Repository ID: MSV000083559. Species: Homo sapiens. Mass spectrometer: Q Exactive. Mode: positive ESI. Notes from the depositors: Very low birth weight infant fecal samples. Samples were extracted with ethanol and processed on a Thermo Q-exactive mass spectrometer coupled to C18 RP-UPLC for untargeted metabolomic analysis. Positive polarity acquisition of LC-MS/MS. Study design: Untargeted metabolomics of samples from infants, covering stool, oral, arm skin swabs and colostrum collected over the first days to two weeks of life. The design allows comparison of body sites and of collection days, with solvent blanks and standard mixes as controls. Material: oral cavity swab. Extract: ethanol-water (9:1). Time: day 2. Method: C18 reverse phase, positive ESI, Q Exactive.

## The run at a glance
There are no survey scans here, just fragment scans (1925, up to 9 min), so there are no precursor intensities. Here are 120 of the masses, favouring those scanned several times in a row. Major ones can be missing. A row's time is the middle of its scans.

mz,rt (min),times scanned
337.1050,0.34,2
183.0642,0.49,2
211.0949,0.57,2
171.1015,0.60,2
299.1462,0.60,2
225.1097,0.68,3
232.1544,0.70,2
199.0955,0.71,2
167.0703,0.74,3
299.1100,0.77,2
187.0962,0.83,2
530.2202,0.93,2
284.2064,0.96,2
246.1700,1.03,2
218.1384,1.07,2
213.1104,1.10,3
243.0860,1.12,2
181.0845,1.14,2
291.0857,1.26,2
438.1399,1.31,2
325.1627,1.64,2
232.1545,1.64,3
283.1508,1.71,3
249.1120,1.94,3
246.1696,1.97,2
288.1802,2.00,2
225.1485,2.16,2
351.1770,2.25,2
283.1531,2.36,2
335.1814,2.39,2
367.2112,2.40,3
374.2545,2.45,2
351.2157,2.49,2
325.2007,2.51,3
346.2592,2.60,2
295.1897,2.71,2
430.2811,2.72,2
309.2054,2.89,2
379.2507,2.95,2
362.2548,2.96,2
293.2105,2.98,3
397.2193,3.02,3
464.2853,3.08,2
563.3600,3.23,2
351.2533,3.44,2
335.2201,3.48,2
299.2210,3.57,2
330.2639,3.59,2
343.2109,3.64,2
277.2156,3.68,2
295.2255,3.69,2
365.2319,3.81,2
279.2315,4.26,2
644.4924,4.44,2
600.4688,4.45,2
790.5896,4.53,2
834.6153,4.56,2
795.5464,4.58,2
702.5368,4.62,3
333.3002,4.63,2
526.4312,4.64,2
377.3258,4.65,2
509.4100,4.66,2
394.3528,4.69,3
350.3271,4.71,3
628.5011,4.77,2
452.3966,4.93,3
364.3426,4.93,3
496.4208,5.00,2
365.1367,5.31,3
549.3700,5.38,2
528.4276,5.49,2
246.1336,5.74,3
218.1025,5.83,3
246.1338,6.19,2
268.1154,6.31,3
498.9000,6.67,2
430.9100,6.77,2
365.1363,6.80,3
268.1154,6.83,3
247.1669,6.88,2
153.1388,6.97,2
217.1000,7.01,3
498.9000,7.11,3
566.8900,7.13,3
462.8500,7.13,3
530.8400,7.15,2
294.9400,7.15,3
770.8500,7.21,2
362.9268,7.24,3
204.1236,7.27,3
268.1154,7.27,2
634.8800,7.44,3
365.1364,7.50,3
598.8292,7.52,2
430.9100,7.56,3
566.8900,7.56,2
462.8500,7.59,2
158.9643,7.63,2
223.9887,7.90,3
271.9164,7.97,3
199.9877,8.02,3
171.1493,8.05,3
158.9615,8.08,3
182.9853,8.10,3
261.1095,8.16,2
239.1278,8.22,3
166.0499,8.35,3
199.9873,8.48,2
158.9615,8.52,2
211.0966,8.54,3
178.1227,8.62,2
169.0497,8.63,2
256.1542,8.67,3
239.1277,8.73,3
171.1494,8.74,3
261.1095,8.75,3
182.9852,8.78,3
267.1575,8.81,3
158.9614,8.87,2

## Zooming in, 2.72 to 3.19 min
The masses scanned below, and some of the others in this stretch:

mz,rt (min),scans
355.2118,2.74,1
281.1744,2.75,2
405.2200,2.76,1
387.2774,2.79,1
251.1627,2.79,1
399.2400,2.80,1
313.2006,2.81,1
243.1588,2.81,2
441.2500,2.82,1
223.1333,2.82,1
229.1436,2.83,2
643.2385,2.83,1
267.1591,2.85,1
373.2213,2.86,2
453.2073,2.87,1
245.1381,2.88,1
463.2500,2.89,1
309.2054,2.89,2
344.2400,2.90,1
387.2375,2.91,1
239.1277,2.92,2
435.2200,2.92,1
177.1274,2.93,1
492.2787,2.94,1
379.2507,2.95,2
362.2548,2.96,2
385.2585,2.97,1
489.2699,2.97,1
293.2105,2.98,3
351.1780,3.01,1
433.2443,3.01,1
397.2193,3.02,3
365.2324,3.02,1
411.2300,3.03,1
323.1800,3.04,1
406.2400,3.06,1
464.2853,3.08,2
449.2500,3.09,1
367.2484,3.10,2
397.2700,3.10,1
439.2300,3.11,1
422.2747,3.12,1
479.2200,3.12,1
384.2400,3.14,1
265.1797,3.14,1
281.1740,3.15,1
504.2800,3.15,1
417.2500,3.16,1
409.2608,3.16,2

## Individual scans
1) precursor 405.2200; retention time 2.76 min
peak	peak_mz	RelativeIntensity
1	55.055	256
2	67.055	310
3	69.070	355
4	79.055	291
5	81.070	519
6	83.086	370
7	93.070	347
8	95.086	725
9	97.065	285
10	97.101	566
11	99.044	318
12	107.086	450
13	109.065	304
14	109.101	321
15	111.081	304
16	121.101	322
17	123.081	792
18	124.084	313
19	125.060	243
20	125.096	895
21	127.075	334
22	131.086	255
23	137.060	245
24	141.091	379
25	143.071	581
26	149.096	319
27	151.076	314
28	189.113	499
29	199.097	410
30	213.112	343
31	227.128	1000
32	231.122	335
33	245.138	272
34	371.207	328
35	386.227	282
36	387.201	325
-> Low-mass fragments fit 143.071 C7H11O3+, 131.086 C10H11+, 125.060 C7H9O2+, 109.101 C8H13+, 107.086 C8H11+, 97.101 C7H13+, 95.086 C7H11+, 93.070 C7H9+, 83.086 C6H11+, 81.070 C6H9+, 79.055 C6H7+, 69.070 C5H9+, 67.055 C5H7+, 55.055 C4H7+. Formula: undetermined. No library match.

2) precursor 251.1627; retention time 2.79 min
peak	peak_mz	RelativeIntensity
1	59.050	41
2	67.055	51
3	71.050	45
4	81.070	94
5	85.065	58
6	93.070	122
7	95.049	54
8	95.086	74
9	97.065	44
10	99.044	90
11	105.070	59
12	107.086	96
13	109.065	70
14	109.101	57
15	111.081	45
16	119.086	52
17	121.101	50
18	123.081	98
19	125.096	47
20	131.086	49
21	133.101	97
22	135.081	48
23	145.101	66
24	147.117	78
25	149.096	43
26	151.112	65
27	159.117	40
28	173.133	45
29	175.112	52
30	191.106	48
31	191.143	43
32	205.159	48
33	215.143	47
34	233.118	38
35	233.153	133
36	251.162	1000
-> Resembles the [M+H-2H2O]+ spectrum of Dihydroartemisinin (CC1CCC2C(C)C(O)OC3OC4(C)CCC1C32OO4, m/z 249.1485); the precursor differs by +H2. 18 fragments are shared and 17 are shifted. That gives C15H23O3+. Likely change: two more hydrogens (a reduced form). Treat the relationship as a lead only.
Peaks:
- 251.162: C15H23O3+ (precursor)
- 233.153: C15H21O2+
- 215.143: C15H19O+
- 205.159: C14H21O+
- 191.143: C13H19O+
- 191.106: C12H15O2+
- 175.112: C12H15O+
- 173.133: C13H17+
- 159.117: C12H15+
- 151.112: C10H15O+
- 149.096: C10H13O+
- 147.117: C11H15+
- 145.101: C11H13+
- 135.081: C9H11O+
- 133.101: C10H13+
- 131.086: C10H11+
- 119.086: C9H11+
- 111.081: C7H11O+
- 109.101: C8H13+
- 109.065: C7H9O+
- 107.086: C8H11+
- 105.070: C8H9+
- 97.065: C6H9O+
- 95.086: C7H11+
- 95.049: C6H7O+
- 93.070: C7H9+
- 85.065: C5H9O+
- 81.070: C6H9+
- 71.050: C4H7O+
- 67.055: C5H7+

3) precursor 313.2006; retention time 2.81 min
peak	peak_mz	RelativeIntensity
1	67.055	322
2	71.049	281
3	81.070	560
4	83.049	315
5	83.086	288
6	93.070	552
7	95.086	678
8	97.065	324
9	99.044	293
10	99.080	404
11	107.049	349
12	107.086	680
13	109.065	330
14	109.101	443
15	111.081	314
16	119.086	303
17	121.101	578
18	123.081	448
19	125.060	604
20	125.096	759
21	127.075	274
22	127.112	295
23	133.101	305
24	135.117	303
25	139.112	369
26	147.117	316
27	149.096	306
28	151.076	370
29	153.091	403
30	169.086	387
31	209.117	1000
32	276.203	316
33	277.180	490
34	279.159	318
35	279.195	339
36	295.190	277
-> The ion is C17H29O5+.
Peaks:
- 295.190: C17H27O4+
- 279.159: C16H23O4+
- 277.180: C17H25O3+
- 209.117: C12H17O3+
- 169.086: C9H13O3+
- 153.091: C9H13O2+
- 151.076: C9H11O2+
- 149.096: C10H13O+
- 147.117: C11H15+
- 139.112: C9H15O+
- 135.117: C10H15+
- 133.101: C10H13+
- 127.112: C8H15O+
- 127.075: C7H11O2+
- 125.060: C7H9O2+
- 119.086: C9H11+
- 111.081: C7H11O+
- 109.101: C8H13+
- 109.065: C7H9O+
- 107.086: C8H11+
- 107.049: C7H7O+
- 99.080: C6H11O+
- 99.044: C5H7O2+
- 97.065: C6H9O+
- 95.086: C7H11+
- 93.070: C7H9+
- 83.086: C6H11+
- 83.049: C5H7O+
- 81.070: C6H9+
- 71.049: C4H7O+
- 67.055: C5H7+

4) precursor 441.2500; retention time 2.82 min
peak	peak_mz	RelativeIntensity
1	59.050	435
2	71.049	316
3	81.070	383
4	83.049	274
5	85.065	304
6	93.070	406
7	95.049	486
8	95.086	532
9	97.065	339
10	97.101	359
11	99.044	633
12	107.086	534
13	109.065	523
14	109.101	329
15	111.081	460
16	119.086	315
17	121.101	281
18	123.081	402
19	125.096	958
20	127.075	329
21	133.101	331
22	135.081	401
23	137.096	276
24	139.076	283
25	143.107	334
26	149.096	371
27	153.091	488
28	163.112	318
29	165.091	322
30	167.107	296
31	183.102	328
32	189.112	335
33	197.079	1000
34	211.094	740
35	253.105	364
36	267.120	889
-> Low-mass fragments fit 133.101 C10H13+, 119.086 C9H11+, 109.101 C8H13+, 109.065 C7H9O+, 107.086 C8H11+, 97.101 C7H13+, 95.086 C7H11+, 93.070 C7H9+, 85.065 C5H9O+, 83.049 C5H7O+, 81.070 C6H9+, 71.049 C4H7O+, 59.050 C3H7O+. Candidate ion formulas, none certain: C24H33N4O4+, score 0.27. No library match.

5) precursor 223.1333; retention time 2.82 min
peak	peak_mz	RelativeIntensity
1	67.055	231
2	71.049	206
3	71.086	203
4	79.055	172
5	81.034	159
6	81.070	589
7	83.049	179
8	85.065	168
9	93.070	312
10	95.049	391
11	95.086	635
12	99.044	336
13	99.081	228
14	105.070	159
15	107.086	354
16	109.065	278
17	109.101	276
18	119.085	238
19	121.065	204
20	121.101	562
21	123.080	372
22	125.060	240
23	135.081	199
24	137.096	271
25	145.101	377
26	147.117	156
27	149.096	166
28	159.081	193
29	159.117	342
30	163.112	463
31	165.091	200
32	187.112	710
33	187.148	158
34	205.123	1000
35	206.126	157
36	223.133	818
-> The ion is C13H19O3+.
Peaks:
- 223.133: C13H19O3+ (precursor)
- 205.123: C13H17O2+
- 187.112: C13H15O+
- 165.091: C10H13O2+
- 163.112: C11H15O+
- 159.117: C12H15+
- 159.081: C11H11O+
- 149.096: C10H13O+
- 147.117: C11H15+
- 145.101: C11H13+
- 137.096: C9H13O+
- 135.081: C9H11O+
- 125.060: C7H9O2+
- 121.065: C8H9O+
- 119.085: C9H11+
- 109.101: C8H13+
- 109.065: C7H9O+
- 107.086: C8H11+
- 105.070: C8H9+
- 99.081: C6H11O+
- 99.044: C5H7O2+
- 95.086: C7H11+
- 95.049: C6H7O+
- 93.070: C7H9+
- 85.065: C5H9O+
- 83.049: C5H7O+
- 81.070: C6H9+
- 81.034: C5H5O+
- 79.055: C6H7+
- 71.086: C5H11+
- 71.049: C4H7O+
- 67.055: C5H7+

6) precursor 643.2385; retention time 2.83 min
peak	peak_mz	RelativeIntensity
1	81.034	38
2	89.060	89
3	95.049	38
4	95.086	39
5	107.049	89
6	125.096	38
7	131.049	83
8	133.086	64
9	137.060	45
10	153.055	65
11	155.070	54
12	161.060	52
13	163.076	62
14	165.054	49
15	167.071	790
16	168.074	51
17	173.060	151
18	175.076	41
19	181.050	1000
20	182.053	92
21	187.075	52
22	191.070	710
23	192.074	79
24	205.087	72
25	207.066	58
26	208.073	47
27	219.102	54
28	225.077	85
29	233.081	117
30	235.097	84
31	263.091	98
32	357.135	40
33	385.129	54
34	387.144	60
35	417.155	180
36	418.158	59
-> Likely formula C33H38O13 ([M+H]+, ion C33H39O13+). Likely class: Furanoid lignans.
Peaks:
- 417.155: C22H25O8+
- 387.144: C21H23O7+
- 385.129: C21H21O7+
- 357.135: C20H21O6+
- 263.091: C14H15O5+
- 235.097: C13H15O4+
- 233.081: C13H13O4+
- 225.077: C11H13O5+
- 219.102: C13H15O3+
- 207.066: C11H11O4+
- 205.087: C12H13O3+
- 191.070: C11H11O3+
- 187.075: C12H11O2+
- 181.050: C9H9O4+
- 175.076: C11H11O2+
- 173.060: C11H9O2+
- 167.071: C9H11O3+
- 165.054: C9H9O3+
- 163.076: C10H11O2+
- 161.060: C10H9O2+
- 155.070: C8H11O3+
- 153.055: C8H9O3+
- 137.060: C8H9O2+
- 133.086: C6H13O3+
- 131.049: C9H7O+
- 107.049: C7H7O+
- 89.060: C4H9O2+

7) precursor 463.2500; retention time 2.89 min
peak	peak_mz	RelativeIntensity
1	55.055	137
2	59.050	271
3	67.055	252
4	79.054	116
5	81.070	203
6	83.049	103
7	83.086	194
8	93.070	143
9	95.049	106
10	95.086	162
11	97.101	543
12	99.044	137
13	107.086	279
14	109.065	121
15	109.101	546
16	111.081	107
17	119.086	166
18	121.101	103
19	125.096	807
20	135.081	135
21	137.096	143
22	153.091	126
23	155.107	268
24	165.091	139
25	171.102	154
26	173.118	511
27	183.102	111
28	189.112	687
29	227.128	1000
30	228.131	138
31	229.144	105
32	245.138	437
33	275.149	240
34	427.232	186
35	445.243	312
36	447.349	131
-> Low-mass fragments fit 173.118 C9H17O3+, 135.081 C9H11O+, 119.086 C9H11+, 109.101 C8H13+, 107.086 C8H11+, 97.101 C7H13+, 95.086 C7H11+, 93.070 C7H9+, 83.086 C6H11+, 83.049 C5H7O+, 81.070 C6H9+, 79.054 C6H7+, 67.055 C5H7+, 59.050 C3H7O+, 55.055 C4H7+. Candidate ion formulas, none certain: C20H40NaO10+, score 0.14. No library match.

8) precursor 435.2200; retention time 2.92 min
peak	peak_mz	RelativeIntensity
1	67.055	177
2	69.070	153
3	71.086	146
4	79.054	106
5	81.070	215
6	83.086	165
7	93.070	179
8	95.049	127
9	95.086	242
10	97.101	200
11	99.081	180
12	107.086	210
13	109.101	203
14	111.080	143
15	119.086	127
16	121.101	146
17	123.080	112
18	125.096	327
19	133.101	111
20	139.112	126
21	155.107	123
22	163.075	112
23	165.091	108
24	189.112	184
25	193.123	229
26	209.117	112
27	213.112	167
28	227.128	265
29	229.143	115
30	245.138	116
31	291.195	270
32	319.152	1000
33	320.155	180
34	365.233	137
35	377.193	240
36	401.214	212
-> Low-mass fragments fit 139.112 C9H15O+, 133.101 C10H13+, 119.086 C9H11+, 109.101 C8H13+, 107.086 C8H11+, 97.101 C7H13+, 95.086 C7H11+, 93.070 C7H9+, 83.086 C6H11+, 81.070 C6H9+, 79.054 C6H7+, 71.086 C5H11+, 69.070 C5H9+, 67.055 C5H7+. Candidate ion formulas, none certain: C24H35O5S+, score 0.29. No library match.

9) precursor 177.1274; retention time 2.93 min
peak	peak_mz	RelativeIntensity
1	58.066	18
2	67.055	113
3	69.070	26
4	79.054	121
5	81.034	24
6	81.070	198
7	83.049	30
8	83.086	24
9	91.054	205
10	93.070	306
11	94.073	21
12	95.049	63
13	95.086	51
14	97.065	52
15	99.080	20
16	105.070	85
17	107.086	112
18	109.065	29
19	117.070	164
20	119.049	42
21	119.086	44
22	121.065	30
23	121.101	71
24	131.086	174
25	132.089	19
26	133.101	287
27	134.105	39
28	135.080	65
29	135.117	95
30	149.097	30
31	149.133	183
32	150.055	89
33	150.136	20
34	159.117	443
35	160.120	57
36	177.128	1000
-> The ion is C12H17O+.
Peaks:
- 177.128: C12H17O+ (precursor)
- 159.117: C12H15+
- 149.133: C11H17+
- 149.097: C10H13O+
- 135.117: C10H15+
- 135.080: C9H11O+
- 133.101: C10H13+
- 131.086: C10H11+
- 121.065: C8H9O+
- 119.086: C9H11+
- 119.049: C8H7O+
- 117.070: C9H9+
- 109.065: C7H9O+
- 107.086: C8H11+
- 105.070: C8H9+
- 99.080: C6H11O+
- 97.065: C6H9O+
- 95.086: C7H11+
- 95.049: C6H7O+
- 93.070: C7H9+
- 91.054: C7H7+
- 83.086: C6H11+
- 83.049: C5H7O+
- 81.070: C6H9+
- 81.034: C5H5O+
- 79.054: C6H7+
- 69.070: C5H9+
- 67.055: C5H7+

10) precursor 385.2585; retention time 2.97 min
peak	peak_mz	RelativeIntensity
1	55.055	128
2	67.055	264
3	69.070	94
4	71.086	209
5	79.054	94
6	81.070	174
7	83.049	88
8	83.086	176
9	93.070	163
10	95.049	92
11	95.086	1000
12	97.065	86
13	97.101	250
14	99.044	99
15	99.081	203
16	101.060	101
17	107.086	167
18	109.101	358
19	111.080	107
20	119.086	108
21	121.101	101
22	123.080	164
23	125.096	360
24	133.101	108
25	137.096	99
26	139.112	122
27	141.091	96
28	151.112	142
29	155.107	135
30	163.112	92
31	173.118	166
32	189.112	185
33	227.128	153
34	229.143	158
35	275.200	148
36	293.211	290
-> Tentative composition C21H37O6+.
Peaks:
- 293.211: C18H29O3+
- 275.200: C18H27O2+
- 229.143: C12H21O4+
- 227.128: C12H19O4+
- 189.112: C9H17O4+
- 173.118: C9H17O3+
- 163.112: C11H15O+
- 155.107: C9H15O2+
- 151.112: C10H15O+
- 141.091: C8H13O2+
- 139.112: C9H15O+
- 137.096: C9H13O+
- 133.101: C10H13+
- 119.086: C9H11+
- 111.080: C7H11O+
- 109.101: C8H13+
- 107.086: C8H11+
- 101.060: C5H9O2+
- 99.081: C6H11O+
- 99.044: C5H7O2+
- 97.101: C7H13+
- 97.065: C6H9O+
- 95.086: C7H11+
- 95.049: C6H7O+
- 93.070: C7H9+
- 83.086: C6H11+
- 83.049: C5H7O+
- 81.070: C6H9+
- 79.054: C6H7+
- 71.086: C5H11+
- 69.070: C5H9+
- 67.055: C5H7+
- 55.055: C4H7+

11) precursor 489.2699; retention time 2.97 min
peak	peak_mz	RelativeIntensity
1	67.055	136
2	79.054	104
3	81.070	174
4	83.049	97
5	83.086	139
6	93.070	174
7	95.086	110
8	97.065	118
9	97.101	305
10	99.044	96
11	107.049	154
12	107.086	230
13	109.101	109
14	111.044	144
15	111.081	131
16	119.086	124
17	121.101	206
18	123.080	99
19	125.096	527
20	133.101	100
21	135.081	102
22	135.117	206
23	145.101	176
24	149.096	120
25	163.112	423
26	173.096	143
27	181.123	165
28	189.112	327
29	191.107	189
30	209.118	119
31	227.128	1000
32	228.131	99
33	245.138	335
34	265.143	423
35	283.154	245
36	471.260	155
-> The ion is C24H41O10+.
Peaks:
- 471.260: C24H39O9+
- 283.154: C15H23O5+
- 265.143: C15H21O4+
- 245.138: C12H21O5+
- 227.128: C12H19O4+
- 209.118: C12H17O3+
- 191.107: C12H15O2+
- 189.112: C9H17O4+
- 181.123: C11H17O2+
- 173.096: C12H13O+
- 163.112: C11H15O+
- 149.096: C10H13O+
- 145.101: C11H13+
- 135.117: C10H15+
- 135.081: C9H11O+
- 133.101: C10H13+
- 119.086: C9H11+
- 111.081: C7H11O+
- 111.044: C6H7O2+
- 109.101: C8H13+
- 107.086: C8H11+
- 107.049: C7H7O+
- 99.044: C5H7O2+
- 97.101: C7H13+
- 97.065: C6H9O+
- 95.086: C7H11+
- 93.070: C7H9+
- 83.086: C6H11+
- 83.049: C5H7O+
- 81.070: C6H9+
- 79.054: C6H7+
- 67.055: C5H7+

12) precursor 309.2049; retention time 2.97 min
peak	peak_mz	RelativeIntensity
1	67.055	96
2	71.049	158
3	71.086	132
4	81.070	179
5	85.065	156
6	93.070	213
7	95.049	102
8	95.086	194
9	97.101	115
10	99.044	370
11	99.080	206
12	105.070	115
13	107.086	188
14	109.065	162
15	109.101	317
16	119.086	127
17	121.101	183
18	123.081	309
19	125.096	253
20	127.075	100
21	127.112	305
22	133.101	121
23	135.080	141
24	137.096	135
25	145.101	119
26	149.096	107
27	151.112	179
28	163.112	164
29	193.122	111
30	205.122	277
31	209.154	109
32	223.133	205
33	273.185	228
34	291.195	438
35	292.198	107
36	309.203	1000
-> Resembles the [M+H-H2O]+ spectrum of FA 18:3;O2 (m/z 293.2111); the precursor differs by +O. 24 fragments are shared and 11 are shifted. That gives C18H29O4+. The link is tentative.
Peaks:
- 309.203: C18H29O4+ (precursor)
- 291.195: C18H27O3+
- 223.133: C13H19O3+
- 205.122: C13H17O2+
- 193.122: C12H17O2+
- 163.112: C11H15O+
- 151.112: C10H15O+
- 149.096: C10H13O+
- 145.101: C11H13+
- 137.096: C9H13O+
- 135.080: C9H11O+
- 133.101: C10H13+
- 127.075: C7H11O2+
- 119.086: C9H11+
- 109.101: C8H13+
- 109.065: C7H9O+
- 107.086: C8H11+
- 105.070: C8H9+
- 99.080: C6H11O+
- 99.044: C5H7O2+
- 97.101: C7H13+
- 95.086: C7H11+
- 95.049: C6H7O+
- 93.070: C7H9+
- 85.065: C5H9O+
- 81.070: C6H9+
- 71.086: C5H11+
- 71.049: C4H7O+
- 67.055: C5H7+

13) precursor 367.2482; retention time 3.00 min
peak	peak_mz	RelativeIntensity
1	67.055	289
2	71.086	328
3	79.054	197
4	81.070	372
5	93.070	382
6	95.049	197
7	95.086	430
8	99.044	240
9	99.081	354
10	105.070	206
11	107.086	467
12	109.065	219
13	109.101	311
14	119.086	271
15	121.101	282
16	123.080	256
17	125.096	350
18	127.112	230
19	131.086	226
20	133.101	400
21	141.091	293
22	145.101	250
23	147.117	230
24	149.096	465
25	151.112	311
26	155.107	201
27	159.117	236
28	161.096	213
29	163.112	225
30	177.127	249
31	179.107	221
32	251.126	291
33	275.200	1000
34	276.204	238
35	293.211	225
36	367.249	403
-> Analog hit: FA 18:2;O3 | [M+H-H2O]+ | delta +56.0262 | +C3H4O. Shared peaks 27, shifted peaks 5. That gives C21H35O5+. Treat the relationship as a lead only.
Peaks:
- 367.249: C21H35O5+ (precursor)
- 293.211: C18H29O3+
- 275.200: C18H27O2+
- 179.107: C11H15O2+
- 177.127: C12H17O+
- 163.112: C11H15O+
- 161.096: C11H13O+
- 159.117: C12H15+
- 151.112: C10H15O+
- 149.096: C10H13O+
- 147.117: C11H15+
- 145.101: C11H13+
- 133.101: C10H13+
- 131.086: C10H11+
- 119.086: C9H11+
- 109.101: C8H13+
- 109.065: C7H9O+
- 107.086: C8H11+
- 105.070: C8H9+
- 95.086: C7H11+
- 95.049: C6H7O+
- 93.070: C7H9+
- 81.070: C6H9+
- 79.054: C6H7+
- 67.055: C5H7+

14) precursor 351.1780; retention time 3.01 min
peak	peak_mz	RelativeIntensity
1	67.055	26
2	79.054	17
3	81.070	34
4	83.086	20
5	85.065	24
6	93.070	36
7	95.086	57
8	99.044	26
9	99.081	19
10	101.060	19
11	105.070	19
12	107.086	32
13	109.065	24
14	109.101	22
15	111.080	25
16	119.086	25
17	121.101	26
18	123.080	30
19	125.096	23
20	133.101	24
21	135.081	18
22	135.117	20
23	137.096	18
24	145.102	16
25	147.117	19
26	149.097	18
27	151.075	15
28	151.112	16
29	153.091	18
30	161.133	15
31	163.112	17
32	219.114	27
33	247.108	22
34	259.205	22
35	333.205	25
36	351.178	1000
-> Tentative composition C17H28NaO6+. Another ion of the same compound would help confirm this.
Peaks:
- 351.178: C17H28NaO6+ (precursor)
- 163.112: C11H15O+
- 161.133: C12H17+
- 153.091: C9H13O2+
- 151.112: C10H15O+
- 151.075: C9H11O2+
- 149.097: C10H13O+
- 147.117: C11H15+
- 145.102: C11H13+
- 137.096: C9H13O+
- 135.117: C10H15+
- 135.081: C9H11O+
- 133.101: C10H13+
- 119.086: C9H11+
- 111.080: C7H11O+
- 109.101: C8H13+
- 109.065: C7H9O+
- 107.086: C8H11+
- 105.070: C8H9+
- 101.060: C5H9O2+
- 99.081: C6H11O+
- 99.044: C5H7O2+
- 95.086: C7H11+
- 93.070: C7H9+
- 85.065: C5H9O+
- 83.086: C6H11+
- 81.070: C6H9+
- 79.054: C6H7+
- 67.055: C5H7+

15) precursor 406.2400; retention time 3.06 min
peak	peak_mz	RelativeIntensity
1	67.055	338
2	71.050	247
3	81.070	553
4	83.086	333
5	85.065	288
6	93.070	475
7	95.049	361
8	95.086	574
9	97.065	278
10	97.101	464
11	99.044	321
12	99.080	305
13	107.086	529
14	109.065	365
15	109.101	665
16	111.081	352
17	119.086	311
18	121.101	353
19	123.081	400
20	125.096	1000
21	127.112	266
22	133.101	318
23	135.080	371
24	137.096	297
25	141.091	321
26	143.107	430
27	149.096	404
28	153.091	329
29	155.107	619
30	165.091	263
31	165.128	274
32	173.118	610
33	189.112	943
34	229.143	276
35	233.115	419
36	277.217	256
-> Low-mass fragments fit 173.118 C9H17O3+, 149.096 C10H13O+, 137.096 C9H13O+, 133.101 C10H13+, 119.086 C9H11+, 109.101 C8H13+, 107.086 C8H11+, 99.044 C5H7O2+, 97.101 C7H13+, 95.086 C7H11+, 93.070 C7H9+, 85.065 C5H9O+, 83.086 C6H11+, 81.070 C6H9+, 71.050 C4H7O+, 67.055 C5H7+. Formula: undetermined. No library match.

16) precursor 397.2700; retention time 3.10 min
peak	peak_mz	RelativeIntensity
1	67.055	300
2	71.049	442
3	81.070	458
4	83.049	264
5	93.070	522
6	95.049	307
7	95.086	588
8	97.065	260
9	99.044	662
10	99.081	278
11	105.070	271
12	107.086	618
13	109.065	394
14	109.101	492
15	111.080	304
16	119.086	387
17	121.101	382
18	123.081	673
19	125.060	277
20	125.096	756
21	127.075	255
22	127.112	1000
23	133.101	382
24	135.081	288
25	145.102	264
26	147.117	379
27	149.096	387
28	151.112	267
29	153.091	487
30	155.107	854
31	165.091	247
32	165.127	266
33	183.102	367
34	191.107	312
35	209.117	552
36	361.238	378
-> Low-mass fragments fit 151.112 C10H15O+, 149.096 C10H13O+, 147.117 C11H15+, 145.102 C11H13+, 135.081 C9H11O+, 133.101 C10H13+, 119.086 C9H11+, 109.101 C8H13+, 107.086 C8H11+, 105.070 C8H9+, 97.065 C6H9O+, 95.086 C7H11+, 93.070 C7H9+, 83.049 C5H7O+, 81.070 C6H9+, 71.049 C4H7O+, 67.055 C5H7+. Formula: undetermined. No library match.

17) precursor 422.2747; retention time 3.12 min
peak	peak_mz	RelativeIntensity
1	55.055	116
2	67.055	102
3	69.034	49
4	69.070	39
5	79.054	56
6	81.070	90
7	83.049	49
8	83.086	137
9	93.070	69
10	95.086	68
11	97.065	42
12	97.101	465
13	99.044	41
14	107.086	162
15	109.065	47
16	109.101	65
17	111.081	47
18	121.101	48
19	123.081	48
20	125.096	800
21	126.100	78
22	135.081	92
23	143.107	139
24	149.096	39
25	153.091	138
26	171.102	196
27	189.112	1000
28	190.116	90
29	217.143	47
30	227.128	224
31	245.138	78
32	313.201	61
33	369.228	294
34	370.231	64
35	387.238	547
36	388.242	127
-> Likely formula C20H36O8 ([M+NH4]+, ion C20H40NO8+).
Peaks:
- 387.238: C20H35O7+
- 369.228: C20H33O6+
- 313.201: C17H29O5+
- 245.138: C12H21O5+
- 227.128: C12H19O4+
- 217.143: C11H21O4+
- 189.112: C9H17O4+
- 171.102: C9H15O3+
- 153.091: C9H13O2+
- 143.107: C8H15O2+
- 135.081: C9H11O+
- 111.081: C7H11O+
- 109.101: C8H13+
- 109.065: C7H9O+
- 107.086: C8H11+
- 99.044: C5H7O2+
- 97.101: C7H13+
- 97.065: C6H9O+
- 95.086: C7H11+
- 93.070: C7H9+
- 83.086: C6H11+
- 83.049: C5H7O+
- 81.070: C6H9+
- 79.054: C6H7+
- 69.034: C4H5O+
- 67.055: C5H7+
- 55.055: C4H7+

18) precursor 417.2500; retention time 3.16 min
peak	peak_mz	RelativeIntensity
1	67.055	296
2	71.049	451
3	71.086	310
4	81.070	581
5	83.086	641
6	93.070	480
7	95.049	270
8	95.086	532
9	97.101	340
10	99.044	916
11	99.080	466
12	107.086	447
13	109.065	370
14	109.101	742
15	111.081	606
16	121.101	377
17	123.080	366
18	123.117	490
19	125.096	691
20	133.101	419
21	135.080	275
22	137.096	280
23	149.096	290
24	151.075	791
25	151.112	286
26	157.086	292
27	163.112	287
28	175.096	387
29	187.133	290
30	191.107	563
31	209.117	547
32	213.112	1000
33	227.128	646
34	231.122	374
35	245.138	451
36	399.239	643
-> Tentative composition C21H37O8+. Another ion of the same compound would help confirm this.
Peaks:
- 399.239: C21H35O7+
- 245.138: C12H21O5+
- 231.122: C11H19O5+
- 227.128: C12H19O4+
- 213.112: C11H17O4+
- 209.117: C12H17O3+
- 191.107: C12H15O2+
- 187.133: C10H19O3+
- 175.096: C8H15O4+
- 163.112: C11H15O+
- 157.086: C8H13O3+
- 151.112: C10H15O+
- 151.075: C9H11O2+
- 149.096: C10H13O+
- 137.096: C9H13O+
- 135.080: C9H11O+
- 133.101: C10H13+
- 123.117: C9H15+
- 111.081: C7H11O+
- 109.101: C8H13+
- 109.065: C7H9O+
- 107.086: C8H11+
- 99.080: C6H11O+
- 99.044: C5H7O2+
- 97.101: C7H13+
- 95.086: C7H11+
- 95.049: C6H7O+
- 93.070: C7H9+
- 83.086: C6H11+
- 81.070: C6H9+
- 71.086: C5H11+
- 71.049: C4H7O+
- 67.055: C5H7+

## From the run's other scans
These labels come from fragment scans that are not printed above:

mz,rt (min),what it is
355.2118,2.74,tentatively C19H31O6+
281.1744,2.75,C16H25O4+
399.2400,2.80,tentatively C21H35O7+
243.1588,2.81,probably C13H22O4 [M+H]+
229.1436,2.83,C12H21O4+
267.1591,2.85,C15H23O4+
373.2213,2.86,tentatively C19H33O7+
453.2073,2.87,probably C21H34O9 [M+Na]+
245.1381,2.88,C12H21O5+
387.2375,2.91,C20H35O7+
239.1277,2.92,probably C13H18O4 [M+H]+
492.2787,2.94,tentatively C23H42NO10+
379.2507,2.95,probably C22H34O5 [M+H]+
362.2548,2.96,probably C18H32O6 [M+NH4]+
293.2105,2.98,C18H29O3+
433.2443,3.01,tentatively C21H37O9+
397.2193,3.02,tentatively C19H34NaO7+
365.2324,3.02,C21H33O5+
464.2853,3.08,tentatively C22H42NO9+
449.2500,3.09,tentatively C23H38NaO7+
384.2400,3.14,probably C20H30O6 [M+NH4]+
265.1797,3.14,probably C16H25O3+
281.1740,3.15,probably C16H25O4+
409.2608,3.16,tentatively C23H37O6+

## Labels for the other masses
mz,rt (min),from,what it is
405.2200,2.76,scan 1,unlabelled
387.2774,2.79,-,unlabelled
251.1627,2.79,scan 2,C15H23O3+
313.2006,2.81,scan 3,C17H29O5+
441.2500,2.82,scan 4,unlabelled
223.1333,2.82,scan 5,C13H19O3+
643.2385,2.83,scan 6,probably C33H38O13 [M+H]+
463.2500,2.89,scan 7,unlabelled
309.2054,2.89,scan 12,C18H29O4+
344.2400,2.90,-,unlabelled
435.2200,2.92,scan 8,unlabelled
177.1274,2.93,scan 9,C12H17O+
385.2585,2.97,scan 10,tentatively C21H37O6+
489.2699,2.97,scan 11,C24H41O10+
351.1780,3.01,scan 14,tentatively C17H28NaO6+
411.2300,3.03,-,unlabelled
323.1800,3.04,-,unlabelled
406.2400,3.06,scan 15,unlabelled
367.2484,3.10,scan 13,C21H35O5+
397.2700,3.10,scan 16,unlabelled
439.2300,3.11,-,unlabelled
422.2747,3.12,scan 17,probably C20H36O8 [M+NH4]+
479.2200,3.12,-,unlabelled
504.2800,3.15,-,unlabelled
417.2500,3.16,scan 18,tentatively C21H37O8+